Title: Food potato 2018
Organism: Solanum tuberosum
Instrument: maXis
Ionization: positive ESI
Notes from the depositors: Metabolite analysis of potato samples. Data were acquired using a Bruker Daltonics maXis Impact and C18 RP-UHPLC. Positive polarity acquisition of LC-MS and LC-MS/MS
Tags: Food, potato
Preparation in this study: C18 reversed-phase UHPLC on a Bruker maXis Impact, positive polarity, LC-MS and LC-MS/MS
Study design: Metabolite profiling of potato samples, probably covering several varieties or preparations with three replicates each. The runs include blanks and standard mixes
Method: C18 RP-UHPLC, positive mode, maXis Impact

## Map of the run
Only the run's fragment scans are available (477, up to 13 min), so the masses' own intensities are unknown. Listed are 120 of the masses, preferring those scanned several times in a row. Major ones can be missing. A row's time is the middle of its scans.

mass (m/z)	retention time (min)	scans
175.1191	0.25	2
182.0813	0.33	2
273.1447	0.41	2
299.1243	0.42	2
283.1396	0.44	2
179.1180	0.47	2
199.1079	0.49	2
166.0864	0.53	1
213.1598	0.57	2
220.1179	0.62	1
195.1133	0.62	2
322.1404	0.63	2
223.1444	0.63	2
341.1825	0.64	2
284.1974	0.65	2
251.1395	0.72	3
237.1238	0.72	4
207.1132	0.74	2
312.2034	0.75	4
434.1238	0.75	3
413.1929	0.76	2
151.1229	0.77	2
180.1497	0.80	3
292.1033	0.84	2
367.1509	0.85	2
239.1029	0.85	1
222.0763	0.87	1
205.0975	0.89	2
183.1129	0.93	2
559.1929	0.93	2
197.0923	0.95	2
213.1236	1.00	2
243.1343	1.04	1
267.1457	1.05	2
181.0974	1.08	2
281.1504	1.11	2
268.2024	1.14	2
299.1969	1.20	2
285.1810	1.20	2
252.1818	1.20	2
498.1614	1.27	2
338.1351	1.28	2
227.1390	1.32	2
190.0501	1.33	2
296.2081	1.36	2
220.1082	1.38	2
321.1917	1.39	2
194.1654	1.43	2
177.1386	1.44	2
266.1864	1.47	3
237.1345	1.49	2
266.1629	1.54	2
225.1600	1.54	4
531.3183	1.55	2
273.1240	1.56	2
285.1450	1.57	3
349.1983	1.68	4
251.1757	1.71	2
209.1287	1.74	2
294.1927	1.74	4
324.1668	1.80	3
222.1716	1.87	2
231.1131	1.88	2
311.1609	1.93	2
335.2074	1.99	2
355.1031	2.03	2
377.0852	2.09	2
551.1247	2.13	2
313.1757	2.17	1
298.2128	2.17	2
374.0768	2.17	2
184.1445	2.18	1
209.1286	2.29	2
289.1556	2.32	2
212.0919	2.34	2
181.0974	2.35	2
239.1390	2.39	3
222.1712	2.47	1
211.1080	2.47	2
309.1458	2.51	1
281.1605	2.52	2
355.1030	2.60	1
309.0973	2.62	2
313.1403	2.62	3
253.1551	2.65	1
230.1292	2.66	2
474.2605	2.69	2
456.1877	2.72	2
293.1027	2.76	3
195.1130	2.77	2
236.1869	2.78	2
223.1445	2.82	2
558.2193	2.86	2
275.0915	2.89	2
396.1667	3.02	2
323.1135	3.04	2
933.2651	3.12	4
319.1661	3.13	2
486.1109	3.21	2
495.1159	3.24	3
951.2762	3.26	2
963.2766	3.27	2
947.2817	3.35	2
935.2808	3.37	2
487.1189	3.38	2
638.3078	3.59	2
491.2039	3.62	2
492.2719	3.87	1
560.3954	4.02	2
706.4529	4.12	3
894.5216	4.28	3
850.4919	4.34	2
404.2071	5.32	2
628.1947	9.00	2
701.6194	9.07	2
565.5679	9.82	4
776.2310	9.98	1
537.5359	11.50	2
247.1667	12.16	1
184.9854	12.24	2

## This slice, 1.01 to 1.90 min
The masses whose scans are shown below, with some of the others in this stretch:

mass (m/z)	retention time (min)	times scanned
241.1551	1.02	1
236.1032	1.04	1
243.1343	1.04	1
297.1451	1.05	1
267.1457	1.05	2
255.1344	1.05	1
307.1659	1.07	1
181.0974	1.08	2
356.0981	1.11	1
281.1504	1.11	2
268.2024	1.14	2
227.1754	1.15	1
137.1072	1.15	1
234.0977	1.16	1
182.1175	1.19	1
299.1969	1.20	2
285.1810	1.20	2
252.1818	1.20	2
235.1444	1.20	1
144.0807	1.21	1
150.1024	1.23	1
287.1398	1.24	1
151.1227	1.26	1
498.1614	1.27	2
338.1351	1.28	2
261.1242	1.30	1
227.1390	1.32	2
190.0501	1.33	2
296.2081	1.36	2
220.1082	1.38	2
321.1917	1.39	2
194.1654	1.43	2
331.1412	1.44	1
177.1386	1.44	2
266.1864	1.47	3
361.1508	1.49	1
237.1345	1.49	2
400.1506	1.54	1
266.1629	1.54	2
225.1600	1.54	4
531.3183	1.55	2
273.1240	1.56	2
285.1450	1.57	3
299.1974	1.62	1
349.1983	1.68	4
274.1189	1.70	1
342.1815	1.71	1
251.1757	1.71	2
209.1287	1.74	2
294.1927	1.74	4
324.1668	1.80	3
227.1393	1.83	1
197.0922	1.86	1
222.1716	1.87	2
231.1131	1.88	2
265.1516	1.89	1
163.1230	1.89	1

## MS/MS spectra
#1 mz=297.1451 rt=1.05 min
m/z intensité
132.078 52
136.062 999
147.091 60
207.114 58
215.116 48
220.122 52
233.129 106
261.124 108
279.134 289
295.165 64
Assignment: Mass differences fit H2O to 279.134, 2 H2O to 261.124, CH2O2 + H2O to 233.129. Low-mass fragments fit 147.091 C9H11N2+.

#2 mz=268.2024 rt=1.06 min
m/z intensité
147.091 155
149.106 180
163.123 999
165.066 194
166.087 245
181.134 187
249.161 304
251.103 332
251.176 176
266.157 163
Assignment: Ion C14H26N3O2+, likely [M+NH4]+ of C14H22N2O2; structure open.
Peaks:
147.091 C9H11N2+
149.106 C9H13N2+ loss of C5H13NO2
163.123 C10H15N2+ loss of C4H11NO2
166.087 C9H12NO2+ loss of C5H14N2
181.134 C10H17N2O+ loss of C4H9NO
251.176 C14H23N2O2+ loss of NH3

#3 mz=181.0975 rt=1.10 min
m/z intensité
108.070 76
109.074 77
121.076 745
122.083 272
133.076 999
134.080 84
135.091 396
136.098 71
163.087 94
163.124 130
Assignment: The ion is C9H13N2O2+.
Peaks:
121.076 C7H9N2+ loss of C2H4O2
122.083 C7H10N2+•
133.076 C8H9N2+ loss of CH4O2
135.091 C8H11N2+ loss of CH2O2
163.087 C9H11N2O+ loss of H2O

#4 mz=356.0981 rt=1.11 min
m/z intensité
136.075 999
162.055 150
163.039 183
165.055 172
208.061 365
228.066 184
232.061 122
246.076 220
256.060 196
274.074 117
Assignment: Reads as metal adduct ion.

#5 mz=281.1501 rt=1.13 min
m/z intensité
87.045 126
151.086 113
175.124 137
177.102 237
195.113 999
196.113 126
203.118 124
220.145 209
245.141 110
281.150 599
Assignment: Best ion formula, uncertain: C14H21N2O4+.
Peaks:
87.045 C4H7O2+ loss of C10H14N2O2
151.086 C8H11N2O+ loss of C6H10O3
175.124 C11H15N2+ loss of C3H6O4
177.102 C10H13N2O+ loss of C4H8O3
195.113 C10H15N2O2+ loss of C4H6O2
203.118 C12H15N2O+ loss of C2H6O3
281.150 C14H21N2O4+ precursor

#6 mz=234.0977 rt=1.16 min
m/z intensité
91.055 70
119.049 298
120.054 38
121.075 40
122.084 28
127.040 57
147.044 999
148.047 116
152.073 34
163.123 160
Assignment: Best ion formula, uncertain: C9H16NO6+. A better scan would help confirm this.

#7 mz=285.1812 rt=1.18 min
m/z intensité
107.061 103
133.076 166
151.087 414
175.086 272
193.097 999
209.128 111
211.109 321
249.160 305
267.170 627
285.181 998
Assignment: Best ion formula, uncertain: C14H25N2O4+.
Peaks:
107.061 C6H7N2+ loss of C8H18O4
133.076 C8H9N2+
151.087 C8H11N2O+ loss of C6H14O3
209.128 C11H17N2O2+ loss of C3H8O2
249.160 C14H21N2O2+ loss of 2 H2O
267.170 C14H23N2O3+ loss of H2O
285.181 C14H25N2O4+ precursor

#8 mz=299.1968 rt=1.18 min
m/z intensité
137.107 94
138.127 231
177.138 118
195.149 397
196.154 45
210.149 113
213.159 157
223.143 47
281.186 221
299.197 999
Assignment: Best ion formula, uncertain: C15H27N2O4+.
Peaks:
137.107 C8H13N2+ loss of C7H14O4
177.138 C11H17N2+ loss of C4H10O4
195.149 C11H19N2O+ loss of C4H8O3
210.149 C12H20NO2+ loss of C3H7NO2
213.159 C11H21N2O2+ loss of C4H6O2
223.143 C12H19N2O2+ loss of C3H8O2
281.186 C15H25N2O3+ loss of H2O
299.197 C15H27N2O4+ precursor

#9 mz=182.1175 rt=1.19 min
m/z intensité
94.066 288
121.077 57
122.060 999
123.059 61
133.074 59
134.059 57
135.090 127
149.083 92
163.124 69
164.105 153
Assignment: Formula candidates: C10H16NO2+ 0.93. If right, neutral C10H15NO2, [M+H]+. If C10H16NO2+: fragments: 134.059 C8H8NO+, 122.060 C7H8NO+, 94.066 C6H8N+.

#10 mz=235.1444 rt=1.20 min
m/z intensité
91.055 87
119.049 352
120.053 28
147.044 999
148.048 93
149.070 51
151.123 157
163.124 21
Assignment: Tentatively Coumaroyl putrescin, NCCCCNC(=O)C=Cc1ccc(O)cc1 (C13H18N2O2, [M+H]+). Likely class: Cinnamic acids and derivatives.
Candidates for C13H18N2O2 [M+H]+, with the chance of each:
Coumaroyl putrescin, NCCCCNC(=O)C=Cc1ccc(O)cc1, p=0.57
not listed, p=0.43
Peaks:
91.055 C7H7+ loss of C6H12N2O2
119.049 C8H7O+ loss of C5H12N2O
147.044 C9H7O2+ loss of C4H12N2
149.070 C8H9N2O+ loss of C5H10O
151.123 C9H15N2+ loss of C4H4O2

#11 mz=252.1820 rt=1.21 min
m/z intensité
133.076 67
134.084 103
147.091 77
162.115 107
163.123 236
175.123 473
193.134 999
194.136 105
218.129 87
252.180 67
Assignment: Ion C12H22N5O+, likely [M+H]+ of C12H21N5O; structure open.
Peaks:
133.076 C8H9N2+ loss of C4H13N3O
134.084 C8H10N2+•
147.091 C9H11N2+ loss of C3H11N3O
162.115 C10H14N2+•
163.123 C10H15N2+ loss of C2H7N3O
175.123 C11H15N2+ loss of CH7N3O
193.134 C11H17N2O+ loss of CH5N3
252.180 C12H22N5O+ precursor

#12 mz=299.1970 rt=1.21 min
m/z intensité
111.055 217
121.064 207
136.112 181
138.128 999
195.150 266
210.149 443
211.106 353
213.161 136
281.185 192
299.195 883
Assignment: Best ion formula, uncertain: C15H27N2O4+.
Peaks:
111.055 C5H7N2O+ loss of C10H20O3
121.064 C8H9O+ loss of C7H18N2O3
136.112 C9H14N+ loss of C6H13NO4
138.128 C9H16N+ loss of C6H11NO4
195.150 C11H19N2O+ loss of C4H8O3
210.149 C12H20NO2+ loss of C3H7NO2
211.106 C10H15N2O3+ loss of C5H12O
213.161 C11H21N2O2+ loss of C4H6O2
281.185 C15H25N2O3+ loss of H2O
299.195 C15H27N2O4+ precursor

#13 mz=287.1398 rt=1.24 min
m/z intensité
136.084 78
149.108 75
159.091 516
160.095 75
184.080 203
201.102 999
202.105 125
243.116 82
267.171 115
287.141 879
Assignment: Ion C16H19N2O3+, likely [M+H]+ of C16H18N2O3; structure open.
Peaks:
159.091 C10H11N2+ loss of C6H8O3
201.102 C12H13N2O+ loss of C4H6O2
287.141 C16H19N2O3+ precursor

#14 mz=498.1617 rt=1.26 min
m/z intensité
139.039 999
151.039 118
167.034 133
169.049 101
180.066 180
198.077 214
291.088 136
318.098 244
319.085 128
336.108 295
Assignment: Ion C22H28NO12+, likely [M+H]+ of C22H27NO12; structure open. Likely class: Flavonoids.
Peaks:
139.039 C7H7O3+
151.039 C8H7O3+
167.034 C8H7O4+
169.049 C8H9O4+
180.066 C9H10NO3+
198.077 C9H12NO4+
291.088 C15H15O6+
318.098 C16H16NO6+ loss of C6H12O6
319.085 C19H13NO4+•
336.108 C16H18NO7+ loss of C6H10O5

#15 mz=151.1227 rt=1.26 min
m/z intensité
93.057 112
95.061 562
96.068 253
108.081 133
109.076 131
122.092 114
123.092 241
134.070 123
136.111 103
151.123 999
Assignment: Best ion formula, uncertain: C9H15N2+.
Peaks:
93.057 C6H7N+•
95.061 C5H7N2+ loss of C4H8
108.081 C7H10N+ loss of C2H5N
109.076 C6H9N2+ loss of C3H6
123.092 C7H11N2+ loss of C2H4
151.123 C9H15N2+ precursor

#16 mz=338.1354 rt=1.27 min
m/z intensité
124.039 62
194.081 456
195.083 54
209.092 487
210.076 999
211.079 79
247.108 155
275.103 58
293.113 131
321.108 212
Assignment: The ion is C15H20N3O6+. Likely class: Carboxylic acids and derivatives.
Peaks:
124.039 C6H6NO2+
194.081 C10H12NO3+ loss of C5H8N2O3
209.092 C10H13N2O3+ loss of C5H7NO3
210.076 C10H12NO4+ loss of C5H8N2O2
247.108 C13H15N2O3+ loss of C2H5NO3
275.103 C14H15N2O4+ loss of CH5NO2
293.113 C14H17N2O5+ loss of CH3NO
321.108 C15H17N2O6+ loss of NH3

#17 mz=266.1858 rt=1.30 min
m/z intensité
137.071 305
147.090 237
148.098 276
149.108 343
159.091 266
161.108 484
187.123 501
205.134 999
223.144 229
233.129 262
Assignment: Low-mass fragments fit 149.108 C9H13N2+.

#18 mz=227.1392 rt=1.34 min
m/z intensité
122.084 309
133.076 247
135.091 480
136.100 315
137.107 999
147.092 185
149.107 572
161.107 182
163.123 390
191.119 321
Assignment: Ion C11H19N2O3+, likely [M+H]+ of C11H18N2O3; structure open. Likely class: Diazines.
Peaks:
122.084 C7H10N2+•
133.076 C8H9N2+
135.091 C8H11N2+ loss of C3H8O3
136.100 C8H12N2+•
137.107 C8H13N2+ loss of C3H6O3
147.092 C9H11N2+
149.107 C9H13N2+ loss of C2H6O3
161.107 C10H13N2+
163.123 C10H15N2+ loss of CH2O2 + H2O
191.119 C11H15N2O+ loss of 2 H2O

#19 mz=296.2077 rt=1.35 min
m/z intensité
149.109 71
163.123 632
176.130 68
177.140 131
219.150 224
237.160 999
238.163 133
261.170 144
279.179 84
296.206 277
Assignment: Mass differences fit H2O + NH3 to 261.170.

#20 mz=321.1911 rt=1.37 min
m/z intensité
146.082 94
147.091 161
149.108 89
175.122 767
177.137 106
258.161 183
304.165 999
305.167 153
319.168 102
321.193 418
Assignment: Mass differences fit NH3 to 304.165. Formula candidates: C16H25N4O3+ 0.75. If right, neutral C16H24N4O3, [M+H]+. If C16H25N4O3+: fragments: 304.165 C16H22N3O3+, 258.161 C15H20N3O+, 175.122 C11H15N2+, 149.108 C9H13N2+, 147.091 C9H11N2+, 146.082 C6H12NO3+.

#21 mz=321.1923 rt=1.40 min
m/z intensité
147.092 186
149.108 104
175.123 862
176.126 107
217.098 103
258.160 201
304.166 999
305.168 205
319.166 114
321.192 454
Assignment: Level 4: C16H24N4O3 | [M+H]+.
Peaks:
147.092 C9H11N2+ loss of C7H14N2O3
149.108 C9H13N2+ loss of C7H12N2O3
175.123 C11H15N2+ loss of C5H10N2O3
217.098 C12H13N2O2+ loss of C4H12N2O
258.160 C15H20N3O+ loss of CH5NO2
304.166 C16H22N3O3+ loss of NH3
321.192 C16H25N4O3+ precursor

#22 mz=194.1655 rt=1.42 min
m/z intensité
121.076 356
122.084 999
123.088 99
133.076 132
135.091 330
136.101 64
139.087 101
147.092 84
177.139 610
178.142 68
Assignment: Ion C11H20N3+, likely [M+H]+ of C11H19N3; structure open.
Peaks:
121.076 C7H9N2+ loss of C4H11N
122.084 C7H10N2+•
135.091 C8H11N2+ loss of C3H9N
177.139 C11H17N2+ loss of NH3

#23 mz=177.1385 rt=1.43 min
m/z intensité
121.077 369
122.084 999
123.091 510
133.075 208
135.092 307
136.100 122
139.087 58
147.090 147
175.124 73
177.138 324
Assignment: Comes out with scan 22, and the two masses fit one molecule, C11H19N3, as [M+H]+ there and [M+H-NH3]+ here. So this ion is probably C11H17N2+.
Peaks:
121.077 C7H9N2+ loss of C4H8
122.084 C7H10N2+•
133.075 C8H9N2+ loss of C3H8
135.092 C8H11N2+ loss of C3H6
136.100 C8H12N2+•
177.138 C11H17N2+ precursor

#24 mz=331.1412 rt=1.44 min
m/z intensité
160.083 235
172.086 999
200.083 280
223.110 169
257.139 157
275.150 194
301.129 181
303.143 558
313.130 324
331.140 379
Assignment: Best ion formula, uncertain: C16H19N4O4+. A better scan would help confirm this.

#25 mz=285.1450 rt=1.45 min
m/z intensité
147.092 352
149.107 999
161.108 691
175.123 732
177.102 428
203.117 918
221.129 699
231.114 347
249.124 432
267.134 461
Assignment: Ion C13H21N2O5+, likely [M+H]+ of C13H20N2O5; structure open.
Peaks:
147.092 C9H11N2+ loss of C4H10O5
149.107 C9H13N2+ loss of C4H8O5
161.108 C10H13N2+ loss of C3H8O5
175.123 C11H15N2+ loss of C2H6O5
177.102 C10H13N2O+ loss of C3H8O4
203.117 C12H15N2O+
221.129 C12H17N2O2+ loss of CH2O2 + H2O
231.114 C13H15N2O2+ loss of 3 H2O
249.124 C13H17N2O3+ loss of 2 H2O
267.134 C13H19N2O4+ loss of H2O

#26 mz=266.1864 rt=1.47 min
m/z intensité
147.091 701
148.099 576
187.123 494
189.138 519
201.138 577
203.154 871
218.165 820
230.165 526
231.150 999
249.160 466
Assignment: Best ion formula, uncertain: C14H24N3O2+.
Peaks:
147.091 C9H11N2+ loss of C5H13NO2
148.099 C9H12N2+•
187.123 C12H15N2+
189.138 C12H17N2+ loss of C2H7NO2
201.138 C13H17N2+
203.154 C13H19N2+ loss of CH5NO2
218.165 C13H20N3+ loss of CH4O2
230.165 C14H20N3+ loss of 2 H2O
231.150 C14H19N2O+ loss of H2O + NH3
249.160 C14H21N2O2+ loss of NH3

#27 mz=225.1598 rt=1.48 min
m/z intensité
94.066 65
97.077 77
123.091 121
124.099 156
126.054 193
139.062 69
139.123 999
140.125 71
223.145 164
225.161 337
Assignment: Ion C12H21N2O2+, likely [M+H]+ of C12H20N2O2; structure open.
Peaks:
94.066 C6H8N+ loss of C6H13NO2
97.077 C5H9N2+ loss of C7H12O2
123.091 C7H11N2+ loss of C5H10O2
139.123 C8H15N2+ loss of C4H6O2
225.161 C12H21N2O2+ precursor

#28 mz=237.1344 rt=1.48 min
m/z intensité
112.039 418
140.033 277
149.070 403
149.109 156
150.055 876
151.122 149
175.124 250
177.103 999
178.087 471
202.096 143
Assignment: Best ion formula, uncertain: C11H17N4O2+. This spectrum alone may not be enough to confirm it.
Peaks:
112.039 C5H6NO2+ loss of C6H11N3
140.033 C4H4N4O2+•
149.070 C8H9N2O+ loss of C3H8N2O
150.055 C8H8NO2+ loss of C3H9N3
177.103 C10H13N2O+ loss of CH4N2O
178.087 C10H12NO2+ loss of CH5N3

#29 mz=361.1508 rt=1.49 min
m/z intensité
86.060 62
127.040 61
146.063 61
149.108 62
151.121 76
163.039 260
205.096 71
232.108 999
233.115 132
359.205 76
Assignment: Best ion formula, uncertain: C17H21N4O5+.
Peaks:
86.060 C4H8NO+
149.108 C9H13N2+
163.039 C9H7O3+ loss of C8H14N4O2
205.096 C11H13N2O2+ loss of C6H8N2O3
232.108 C12H14N3O2+ loss of C5H7NO3
233.115 C12H15N3O2+•

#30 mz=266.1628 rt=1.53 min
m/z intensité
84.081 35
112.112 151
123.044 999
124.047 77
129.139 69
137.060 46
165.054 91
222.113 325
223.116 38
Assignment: Low-mass fragments fit 129.139 C7H17N2+, 112.112 C7H14N+.

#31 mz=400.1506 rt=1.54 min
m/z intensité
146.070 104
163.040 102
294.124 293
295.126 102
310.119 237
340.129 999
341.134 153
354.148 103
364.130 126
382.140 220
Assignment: Ion C20H22N3O6+, likely [M+H]+ of C20H21N3O6; structure open.
Peaks:
294.124 C17H16N3O2+ loss of C3H6O4
310.119 C17H16N3O3+ loss of C3H6O3
340.129 C18H18N3O4+ loss of C2H4O2
364.130 C20H18N3O4+ loss of 2 H2O
382.140 C20H20N3O5+ loss of H2O

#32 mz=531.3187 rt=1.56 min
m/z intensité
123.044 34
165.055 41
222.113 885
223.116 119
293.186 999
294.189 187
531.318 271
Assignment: Likely Kukoamine A, O=C(CCc1ccc(O)c(O)c1)NCCCNCCCCNCCCNC(=O)CCc1ccc(O)c(O)c1 (C28H42N4O6, [M+H]+). Likely class: Phenols.
Candidates for C28H42N4O6 [M+H]+, with the chance of each:
Kukoamine A, O=C(CCc1ccc(O)c(O)c1)NCCCNCCCCNCCCNC(=O)CCc1ccc(O)c(O)c1, p=0.80
Kukoamine B, NCCCN(CCCCNCCCNC(=O)CCc1ccc(O)c(O)c1)C(=O)CCc1ccc(O)c(O)c1, p=0.14
not listed, p=0.06
Peaks:
165.055 C9H9O3+
222.113 C12H16NO3+
293.186 C16H25N2O3+
531.318 C28H43N4O6+ precursor

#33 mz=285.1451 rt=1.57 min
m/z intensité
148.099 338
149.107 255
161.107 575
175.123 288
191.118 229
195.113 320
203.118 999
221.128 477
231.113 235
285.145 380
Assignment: Ion C13H21N2O5+, likely [M+H]+ of C13H20N2O5; structure open.
Peaks:
148.099 C9H12N2+•
149.107 C9H13N2+ loss of C4H8O5
161.107 C10H13N2+ loss of C3H8O5
175.123 C11H15N2+ loss of C2H6O5
191.118 C11H15N2O+ loss of C2H6O4
195.113 C10H15N2O2+ loss of C3H6O3
203.118 C12H15N2O+
221.128 C12H17N2O2+ loss of CH2O2 + H2O
231.113 C13H15N2O2+ loss of 3 H2O
285.145 C13H21N2O5+ precursor

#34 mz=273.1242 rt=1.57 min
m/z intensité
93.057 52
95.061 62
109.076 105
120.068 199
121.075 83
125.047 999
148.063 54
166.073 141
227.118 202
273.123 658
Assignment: Ion C15H17N2O3+, likely [M+H]+ of C15H16N2O3; structure open.
Peaks:
95.061 C5H7N2+ loss of C10H10O3
109.076 C6H9N2+ loss of C9H8O3
120.068 C7H8N2+•
125.047 C6H7NO2+•
166.073 C8H10N2O2+•
227.118 C14H15N2O+ loss of CH2O2
273.123 C15H17N2O3+ precursor

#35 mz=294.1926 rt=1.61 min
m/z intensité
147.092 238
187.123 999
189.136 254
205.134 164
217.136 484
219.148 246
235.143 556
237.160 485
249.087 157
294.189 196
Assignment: Ion C14H24N5O2+, likely [M+H]+ of C14H23N5O2; structure open. A better scan would help confirm this.
Peaks:
147.092 C9H11N2+ loss of C5H13N3O2
187.123 C12H15N2+ loss of C2H9N3O2
205.134 C12H17N2O+ loss of C2H7N3O
219.148 C13H19N2O+ loss of CH5N3O
235.143 C13H19N2O2+ loss of CH5N3
237.160 C13H21N2O2+ loss of CH3N3
294.189 C14H24N5O2+ precursor

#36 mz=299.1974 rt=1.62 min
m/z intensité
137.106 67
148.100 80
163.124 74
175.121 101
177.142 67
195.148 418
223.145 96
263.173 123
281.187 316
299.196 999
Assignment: Mass differences fit H2O to 281.187. Formula candidates: C15H27N2O4+ 0.91. If right, neutral C15H26N2O4, [M+H]+. If C15H27N2O4+: peaks explained: 281.187 C15H25N2O3+, 223.145 C12H19N2O2+, 195.148 C11H19N2O+, 163.124 C10H15N2+.

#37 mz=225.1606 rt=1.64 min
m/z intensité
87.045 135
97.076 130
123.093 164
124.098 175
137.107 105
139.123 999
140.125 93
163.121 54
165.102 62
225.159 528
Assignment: Low-mass fragments fit 165.102 C9H13N2O+, 139.123 C8H15N2+, 137.107 C8H13N2+, 123.093 C7H11N2+, 97.076 C5H9N2+, 87.045 C4H7O2+. Formula candidates: C12H21N2O2+ 0.19.

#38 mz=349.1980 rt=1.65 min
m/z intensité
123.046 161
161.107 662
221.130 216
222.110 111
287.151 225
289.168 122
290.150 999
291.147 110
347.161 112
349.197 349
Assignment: Low-mass fragments fit 161.107 C10H13N2+.

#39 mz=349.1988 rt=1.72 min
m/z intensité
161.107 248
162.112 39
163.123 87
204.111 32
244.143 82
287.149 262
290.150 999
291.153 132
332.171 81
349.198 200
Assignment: Low-mass fragments fit 163.123 C10H15N2+, 161.107 C10H13N2+. Formula candidates: C16H25N6O3+ 0.20.

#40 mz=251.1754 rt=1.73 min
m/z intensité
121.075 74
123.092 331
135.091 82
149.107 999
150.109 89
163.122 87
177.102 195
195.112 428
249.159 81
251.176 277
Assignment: Ion C14H23N2O2+, likely [M+H]+ of C14H22N2O2; structure open.
Candidates for C14H22N2O2 [M+H]+, with the chance of each:
4-[6-(dimethylamino)-3-pyridinyl]-2,2-dimethyloxan-4-ol, CN(C)c1ccc(C2(O)CCOC(C)(C)C2)cn1, p=0.13
not listed, p=0.87
Peaks:
123.092 C7H11N2+ loss of C7H12O2
135.091 C8H11N2+ loss of C6H12O2
149.107 C9H13N2+ loss of C5H10O2
163.122 C10H15N2+ loss of C4H8O2
177.102 C10H13N2O+ loss of C4H10O
195.112 C10H15N2O2+ loss of C4H8
251.176 C14H23N2O2+ precursor

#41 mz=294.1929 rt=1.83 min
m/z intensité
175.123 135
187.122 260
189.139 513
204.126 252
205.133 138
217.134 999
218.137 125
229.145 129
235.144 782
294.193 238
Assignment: Ion C14H24N5O2+, likely [M+H]+ of C14H23N5O2; structure open. A better scan would help confirm this.
Peaks:
175.123 C11H15N2+ loss of C3H9N3O2
187.122 C12H15N2+ loss of C2H9N3O2
189.139 C12H17N2+ loss of C2H7N3O2
204.126 C12H16N2O+•
205.133 C12H17N2O+ loss of C2H7N3O
217.134 C13H17N2O+ loss of CH7N3O
229.145 C13H17N4+
235.144 C13H19N2O2+ loss of CH5N3
294.193 C14H24N5O2+ precursor

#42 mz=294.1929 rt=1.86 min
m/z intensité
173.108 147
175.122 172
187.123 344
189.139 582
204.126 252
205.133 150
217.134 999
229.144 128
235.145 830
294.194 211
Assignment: Ion C14H24N5O2+, likely [M+H]+ of C14H23N5O2; structure open. A better scan would help confirm this.
Peaks:
173.108 C11H13N2+ loss of C3H11N3O2
175.122 C11H15N2+ loss of C3H9N3O2
187.123 C12H15N2+ loss of C2H9N3O2
189.139 C12H17N2+ loss of C2H7N3O2
204.126 C12H16N2O+•
205.133 C12H17N2O+ loss of C2H7N3O
217.134 C13H17N2O+ loss of CH7N3O
229.144 C13H17N4+
235.145 C13H19N2O2+ loss of CH5N3
294.194 C14H24N5O2+ precursor

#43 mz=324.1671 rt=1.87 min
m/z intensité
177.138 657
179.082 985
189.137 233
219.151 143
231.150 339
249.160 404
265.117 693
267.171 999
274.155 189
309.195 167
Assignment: Unknown.

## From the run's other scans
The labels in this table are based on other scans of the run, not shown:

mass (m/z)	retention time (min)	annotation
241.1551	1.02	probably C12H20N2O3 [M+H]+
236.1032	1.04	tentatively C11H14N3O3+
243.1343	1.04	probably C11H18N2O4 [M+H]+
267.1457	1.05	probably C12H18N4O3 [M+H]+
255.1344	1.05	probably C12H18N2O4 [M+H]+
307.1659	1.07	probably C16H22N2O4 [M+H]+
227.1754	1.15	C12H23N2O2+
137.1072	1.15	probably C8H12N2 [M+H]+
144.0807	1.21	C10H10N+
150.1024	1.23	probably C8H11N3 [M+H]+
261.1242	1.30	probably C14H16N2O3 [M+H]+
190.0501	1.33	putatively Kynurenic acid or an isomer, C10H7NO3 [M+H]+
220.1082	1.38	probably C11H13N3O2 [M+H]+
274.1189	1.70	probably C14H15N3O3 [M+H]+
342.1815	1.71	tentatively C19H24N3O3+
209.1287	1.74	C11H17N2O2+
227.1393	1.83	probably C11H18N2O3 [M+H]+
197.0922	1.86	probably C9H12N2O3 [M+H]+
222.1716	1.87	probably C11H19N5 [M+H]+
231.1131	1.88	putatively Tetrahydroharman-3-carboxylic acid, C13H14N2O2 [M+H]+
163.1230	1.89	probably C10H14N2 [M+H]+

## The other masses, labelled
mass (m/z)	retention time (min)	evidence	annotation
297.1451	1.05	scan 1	unknown
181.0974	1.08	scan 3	C9H13N2O2+
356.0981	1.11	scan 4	probably a metal adduct ion
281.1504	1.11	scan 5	tentatively C14H21N2O4+
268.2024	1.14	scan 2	probably C14H22N2O2 [M+NH4]+
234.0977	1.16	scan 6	tentatively C9H16NO6+
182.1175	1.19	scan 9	unknown
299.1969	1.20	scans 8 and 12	tentatively C15H27N2O4+
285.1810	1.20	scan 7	tentatively C14H25N2O4+
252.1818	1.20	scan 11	probably C12H21N5O [M+H]+
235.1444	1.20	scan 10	tentatively Coumaroyl putrescin, C13H18N2O2 [M+H]+
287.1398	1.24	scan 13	probably C16H18N2O3 [M+H]+
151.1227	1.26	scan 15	tentatively C9H15N2+
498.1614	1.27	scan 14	probably C22H27NO12 [M+H]+
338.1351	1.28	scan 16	C15H20N3O6+
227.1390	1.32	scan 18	probably C11H18N2O3 [M+H]+
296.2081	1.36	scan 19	unknown
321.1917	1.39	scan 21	probably C16H24N4O3 [M+H]+
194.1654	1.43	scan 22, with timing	probably [M+NH4]+ of the molecule that gives 177.1386 (C11H16N2)
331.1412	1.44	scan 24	tentatively C16H19N4O4+
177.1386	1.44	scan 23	probably C11H16N2 [M+H]+
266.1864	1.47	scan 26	tentatively C14H24N3O2+
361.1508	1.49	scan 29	tentatively C17H21N4O5+
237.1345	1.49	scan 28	tentatively C11H17N4O2+
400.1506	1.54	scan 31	probably C20H21N3O6 [M+H]+
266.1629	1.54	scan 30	unknown
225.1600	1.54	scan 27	probably C12H20N2O2 [M+H]+
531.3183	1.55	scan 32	likely Kukoamine A, C28H42N4O6 [M+H]+
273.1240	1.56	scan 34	probably C15H16N2O3 [M+H]+
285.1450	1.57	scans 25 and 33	probably C13H20N2O5 [M+H]+
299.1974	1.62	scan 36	unknown
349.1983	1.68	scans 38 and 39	unknown
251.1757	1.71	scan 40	probably C14H22N2O2 [M+H]+
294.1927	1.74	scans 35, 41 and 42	probably C14H23N5O2 [M+H]+
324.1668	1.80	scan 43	unknown
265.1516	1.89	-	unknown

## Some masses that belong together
- At 1.44 min, 2 masses probably come from one molecule, C11H16N2: 177.1386 [M+H]+ and 194.1654 [M+NH4]+.